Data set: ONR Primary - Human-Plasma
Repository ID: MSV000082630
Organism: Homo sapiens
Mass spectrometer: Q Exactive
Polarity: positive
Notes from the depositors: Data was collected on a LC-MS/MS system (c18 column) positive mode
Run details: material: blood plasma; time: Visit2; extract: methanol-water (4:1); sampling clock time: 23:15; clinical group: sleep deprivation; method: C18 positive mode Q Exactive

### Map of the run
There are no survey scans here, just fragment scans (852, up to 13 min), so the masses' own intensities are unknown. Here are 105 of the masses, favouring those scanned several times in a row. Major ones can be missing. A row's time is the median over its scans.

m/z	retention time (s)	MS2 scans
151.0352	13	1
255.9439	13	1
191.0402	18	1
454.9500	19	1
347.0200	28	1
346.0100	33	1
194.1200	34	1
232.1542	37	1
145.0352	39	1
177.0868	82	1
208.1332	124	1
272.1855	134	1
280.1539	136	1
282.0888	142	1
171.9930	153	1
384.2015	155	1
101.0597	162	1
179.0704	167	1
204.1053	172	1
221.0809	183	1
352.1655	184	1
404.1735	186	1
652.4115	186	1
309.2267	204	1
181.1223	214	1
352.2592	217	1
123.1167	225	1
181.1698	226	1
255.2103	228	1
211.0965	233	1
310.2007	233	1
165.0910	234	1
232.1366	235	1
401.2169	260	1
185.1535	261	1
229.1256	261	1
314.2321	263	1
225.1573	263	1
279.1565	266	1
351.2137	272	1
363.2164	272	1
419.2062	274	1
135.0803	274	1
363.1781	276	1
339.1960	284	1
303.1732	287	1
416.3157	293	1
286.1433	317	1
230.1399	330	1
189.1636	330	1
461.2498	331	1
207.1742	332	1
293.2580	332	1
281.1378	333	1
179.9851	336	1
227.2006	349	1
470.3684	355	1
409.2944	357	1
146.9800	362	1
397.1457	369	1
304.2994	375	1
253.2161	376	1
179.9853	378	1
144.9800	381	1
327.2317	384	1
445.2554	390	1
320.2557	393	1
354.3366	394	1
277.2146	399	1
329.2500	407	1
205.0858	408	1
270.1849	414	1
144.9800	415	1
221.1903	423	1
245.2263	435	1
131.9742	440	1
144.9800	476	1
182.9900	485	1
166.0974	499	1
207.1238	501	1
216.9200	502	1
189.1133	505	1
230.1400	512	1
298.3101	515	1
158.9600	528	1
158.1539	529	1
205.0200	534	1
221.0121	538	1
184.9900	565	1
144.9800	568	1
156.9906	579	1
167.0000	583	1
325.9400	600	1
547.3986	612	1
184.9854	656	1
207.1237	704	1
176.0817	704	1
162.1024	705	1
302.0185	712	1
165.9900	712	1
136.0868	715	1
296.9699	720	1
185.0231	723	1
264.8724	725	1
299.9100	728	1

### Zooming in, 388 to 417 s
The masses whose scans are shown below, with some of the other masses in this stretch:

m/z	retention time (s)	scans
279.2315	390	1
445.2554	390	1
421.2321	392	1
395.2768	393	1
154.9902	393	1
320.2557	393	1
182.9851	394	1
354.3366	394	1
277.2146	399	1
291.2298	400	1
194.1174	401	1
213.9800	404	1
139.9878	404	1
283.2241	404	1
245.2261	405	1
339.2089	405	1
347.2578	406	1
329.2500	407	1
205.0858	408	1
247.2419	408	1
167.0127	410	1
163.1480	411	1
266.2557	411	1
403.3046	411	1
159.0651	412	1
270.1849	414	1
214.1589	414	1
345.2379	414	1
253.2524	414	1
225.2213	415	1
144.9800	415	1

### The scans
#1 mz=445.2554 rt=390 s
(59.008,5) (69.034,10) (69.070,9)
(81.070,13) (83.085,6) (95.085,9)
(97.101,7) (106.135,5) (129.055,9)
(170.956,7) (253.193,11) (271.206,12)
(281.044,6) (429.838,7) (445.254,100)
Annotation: Tentative composition C24H38NaO6+. A better scan would help confirm this.
Assigned peaks: 445.254 precursor | 271.206 C19H27O+ | 129.055 C6H9O3+ | 97.101 C7H13+ | 95.085 C7H11+ | 83.085 C6H11+ | 81.070 C6H9+ | 69.070 C5H9+ | 69.034 C4H5O+

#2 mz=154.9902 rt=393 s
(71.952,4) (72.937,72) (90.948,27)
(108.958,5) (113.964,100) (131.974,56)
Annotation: Reads as inorganic or metal-containing ion.

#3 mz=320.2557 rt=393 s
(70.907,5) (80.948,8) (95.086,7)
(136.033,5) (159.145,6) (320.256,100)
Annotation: The ion is C18H35NNaO2+. This ion alone may not settle the call.

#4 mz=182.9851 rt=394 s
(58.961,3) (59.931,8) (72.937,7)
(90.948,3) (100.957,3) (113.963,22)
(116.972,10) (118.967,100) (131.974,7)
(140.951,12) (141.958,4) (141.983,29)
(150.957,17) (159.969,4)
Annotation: Reads as inorganic or metal-containing ion.

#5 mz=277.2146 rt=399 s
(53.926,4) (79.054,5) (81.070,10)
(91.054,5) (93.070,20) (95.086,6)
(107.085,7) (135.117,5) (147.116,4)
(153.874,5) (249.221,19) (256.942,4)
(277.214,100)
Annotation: Fragments with one fitting formula: 107.085 C8H11+, 95.086 C7H11+, 93.070 C7H9+, 91.054 C7H7+, 81.070 C6H9+, 79.054 C6H7+. Commonly read as 91.054 (benzyl or tropylium), though other structures fit.

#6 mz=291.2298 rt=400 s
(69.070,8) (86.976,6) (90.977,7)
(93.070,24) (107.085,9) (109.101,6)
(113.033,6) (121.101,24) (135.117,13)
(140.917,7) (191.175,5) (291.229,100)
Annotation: Fragments with one fitting formula: 135.117 C10H15+, 121.101 C9H13+, 109.101 C8H13+, 107.085 C8H11+, 69.070 C5H9+.

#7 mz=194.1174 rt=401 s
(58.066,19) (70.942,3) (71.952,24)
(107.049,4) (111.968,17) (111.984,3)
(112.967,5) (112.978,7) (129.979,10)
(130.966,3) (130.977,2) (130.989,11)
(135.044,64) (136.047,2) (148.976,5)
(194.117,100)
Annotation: Likely formula C11H16NO2 ([M]+, ion C11H16NO2+).
Assigned peaks: 194.117 precursor | 135.044 C8H7O2+ (loss of C3H9N) | 107.049 C7H7O+ (loss of C4H9NO) | 58.066 C3H8N+
Ranked candidates for C11H16NO2 [M]+: 0.48 (4-carboxyphenyl)methyl-trimethylazanium, C[N+](C)(C)Cc1ccc(C(=O)O)cc1 | 0.03 (3-carboxyphenyl)methyl-trimethylazanium, C[N+](C)(C)Cc1cccc(C(=O)O)c1 | 0.49 not listed

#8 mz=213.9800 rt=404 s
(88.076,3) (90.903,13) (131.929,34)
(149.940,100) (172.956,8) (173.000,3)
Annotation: Reads as inorganic or metal-containing ion.

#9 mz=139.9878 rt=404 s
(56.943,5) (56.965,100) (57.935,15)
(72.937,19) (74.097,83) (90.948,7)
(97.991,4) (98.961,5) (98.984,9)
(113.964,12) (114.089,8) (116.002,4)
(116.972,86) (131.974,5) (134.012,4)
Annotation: Reads as inorganic or metal-containing ion.

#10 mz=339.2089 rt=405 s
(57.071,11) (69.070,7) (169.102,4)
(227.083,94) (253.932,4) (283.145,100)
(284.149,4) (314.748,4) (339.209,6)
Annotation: Mass differences fit C4H8 to 283.145. Fragments with one fitting formula: 69.070 C5H9+.

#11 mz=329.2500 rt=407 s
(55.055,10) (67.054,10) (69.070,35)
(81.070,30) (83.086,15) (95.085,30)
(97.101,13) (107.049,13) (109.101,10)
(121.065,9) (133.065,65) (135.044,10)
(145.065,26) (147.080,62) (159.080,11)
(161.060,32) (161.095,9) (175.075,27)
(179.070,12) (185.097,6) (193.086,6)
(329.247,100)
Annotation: Tentative composition C22H33O2+.
Assigned peaks: 329.247 precursor | 175.075 C11H11O2+ | 161.095 C11H13O+ | 161.060 C10H9O2+ | 159.080 C11H11O+ | 147.080 C10H11O+ | 145.065 C10H9O+ | 135.044 C8H7O2+ | 133.065 C9H9O+ | 121.065 C8H9O+ | 109.101 C8H13+ | 107.049 C7H7O+ | 97.101 C7H13+ | 95.085 C7H11+ | 83.086 C6H11+ | 81.070 C6H9+ | 69.070 C5H9+ | 67.054 C5H7+ | 55.055 C4H7+

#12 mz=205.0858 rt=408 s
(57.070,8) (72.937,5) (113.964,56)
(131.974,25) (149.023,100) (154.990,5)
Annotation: Likely Monobutyl phthalate, CCCCOC(=O)c1ccccc1C(=O)O (C12H14O4, [M+H-H2O]+).
Assigned peaks: 149.023 C8H5O3+ (piece *C(=O)c1ccccc1C(=O)O) | 57.070 C4H9+ (piece *CCCC)
Ranked candidates for C12H14O4 [M+H-H2O]+: 0.74 Monobutyl phthalate, CCCCOC(=O)c1ccccc1C(=O)O | 0.26 not listed

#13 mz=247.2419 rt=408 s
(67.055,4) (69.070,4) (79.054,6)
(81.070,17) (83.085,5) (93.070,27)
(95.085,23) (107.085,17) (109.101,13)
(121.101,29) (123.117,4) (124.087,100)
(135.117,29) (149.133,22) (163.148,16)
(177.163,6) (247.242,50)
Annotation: The ion is C18H31+.
Assigned peaks: 247.242 precursor | 177.163 C13H21+ (loss of C5H10) | 163.148 C12H19+ (loss of C6H12) | 149.133 C11H17+ (loss of C7H14) | 135.117 C10H15+ | 121.101 C9H13+ | 109.101 C8H13+ | 107.085 C8H11+ | 95.085 C7H11+ | 93.070 C7H9+ | 83.085 C6H11+ | 81.070 C6H9+ | 79.054 C6H7+
Ranked candidates: 0.16 octadeca-7,9,12-trien-6-ol, CCCCCC=CCC=CC=CC(O)CCCCC as [M+H-H2O]+ | 0.08 octadeca-9,12,15-trien-8-ol, CCC=CCC=CCC=CC(O)CCCCCCC as [M+H-H2O]+ | 0.06 octadeca-3,6,9,12-tetraene, CCC=CCC=CCC=CCC=CCCCCC as [M+H]+ | 0.70 not listed

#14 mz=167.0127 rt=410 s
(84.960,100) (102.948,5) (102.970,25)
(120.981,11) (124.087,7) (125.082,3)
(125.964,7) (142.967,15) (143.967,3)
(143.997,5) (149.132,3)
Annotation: Reads as inorganic or metal-containing ion.

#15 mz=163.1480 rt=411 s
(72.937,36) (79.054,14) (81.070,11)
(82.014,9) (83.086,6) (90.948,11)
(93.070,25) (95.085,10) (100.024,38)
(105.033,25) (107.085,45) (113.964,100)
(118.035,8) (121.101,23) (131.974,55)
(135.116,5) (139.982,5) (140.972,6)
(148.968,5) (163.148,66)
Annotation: Tentative composition C12H19+. Some main peaks are unassigned, so the spectrum may be mixed.

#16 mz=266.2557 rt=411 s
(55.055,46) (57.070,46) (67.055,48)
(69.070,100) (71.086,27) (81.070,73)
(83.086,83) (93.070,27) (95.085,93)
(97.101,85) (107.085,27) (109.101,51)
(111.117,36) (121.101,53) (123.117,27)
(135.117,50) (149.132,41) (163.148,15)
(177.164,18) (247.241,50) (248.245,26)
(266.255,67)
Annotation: Tentative composition C18H33O+. What was isolated is the M+1 isotope of that ion.

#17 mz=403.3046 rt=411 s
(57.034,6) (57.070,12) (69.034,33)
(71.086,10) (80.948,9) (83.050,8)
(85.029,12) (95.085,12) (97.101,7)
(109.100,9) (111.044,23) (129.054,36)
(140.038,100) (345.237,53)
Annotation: Fragments with one fitting formula: 129.054 C6H9O3+, 111.044 C6H7O2+, 97.101 C7H13+, 95.085 C7H11+, 85.029 C4H5O2+, 71.086 C5H11+, 69.034 C4H5O+, 57.070 C4H9+.

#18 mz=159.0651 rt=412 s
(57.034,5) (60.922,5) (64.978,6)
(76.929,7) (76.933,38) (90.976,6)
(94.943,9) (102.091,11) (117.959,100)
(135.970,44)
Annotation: Reads as inorganic or metal-containing ion.

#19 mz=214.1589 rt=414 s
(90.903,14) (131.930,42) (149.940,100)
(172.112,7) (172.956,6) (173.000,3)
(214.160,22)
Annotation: Reads as inorganic or metal-containing ion.

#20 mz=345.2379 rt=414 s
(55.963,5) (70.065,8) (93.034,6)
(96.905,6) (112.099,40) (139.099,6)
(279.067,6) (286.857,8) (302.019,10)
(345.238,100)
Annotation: Candidate ion formulas, none certain: C17H33N2O5+, score 0.11. Fragments with one fitting formula: 70.065 C4H8N+. Commonly read as 70.065 (proline immonium), though other structures fit.

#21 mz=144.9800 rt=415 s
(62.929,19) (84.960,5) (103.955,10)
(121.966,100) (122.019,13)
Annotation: Reads as inorganic or metal-containing ion.

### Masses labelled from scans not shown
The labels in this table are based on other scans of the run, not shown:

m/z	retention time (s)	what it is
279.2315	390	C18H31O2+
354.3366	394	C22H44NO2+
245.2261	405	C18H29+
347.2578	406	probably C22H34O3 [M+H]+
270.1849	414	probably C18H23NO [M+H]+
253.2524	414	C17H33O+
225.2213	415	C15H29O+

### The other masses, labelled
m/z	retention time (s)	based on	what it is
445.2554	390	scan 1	tentatively C24H38NaO6+
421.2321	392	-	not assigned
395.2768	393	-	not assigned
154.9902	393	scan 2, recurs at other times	probably an inorganic or metal-containing ion (perhaps background, or a peak's tail)
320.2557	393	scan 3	probably C18H35NNaO2+
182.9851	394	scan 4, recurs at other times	probably an inorganic or metal-containing ion (perhaps background, or a peak's tail)
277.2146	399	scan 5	not assigned
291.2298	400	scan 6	not assigned
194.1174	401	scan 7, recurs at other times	probably C11H16NO2 [M]+ (perhaps background, or a peak's tail)
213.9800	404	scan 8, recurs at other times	probably an inorganic or metal-containing ion (perhaps background, or a peak's tail)
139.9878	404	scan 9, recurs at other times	probably an inorganic or metal-containing ion (perhaps background, or a peak's tail)
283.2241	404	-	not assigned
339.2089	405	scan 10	not assigned
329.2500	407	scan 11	tentatively C22H33O2+
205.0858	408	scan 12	likely Monobutyl phthalate, C12H14O4 [M+H-H2O]+, usually a lab contaminant
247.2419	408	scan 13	C18H31+
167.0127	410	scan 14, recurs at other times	probably an inorganic or metal-containing ion (perhaps background, or a peak's tail)
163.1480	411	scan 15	tentatively C12H19+ (the spectrum may be mixed)
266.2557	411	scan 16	perhaps an isotope peak of C18H33O+
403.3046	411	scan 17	not assigned
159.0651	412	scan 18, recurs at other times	probably an inorganic or metal-containing ion (perhaps background, or a peak's tail)
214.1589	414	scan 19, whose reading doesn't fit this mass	not assigned
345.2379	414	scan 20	not assigned
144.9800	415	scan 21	probably an inorganic or metal-containing ion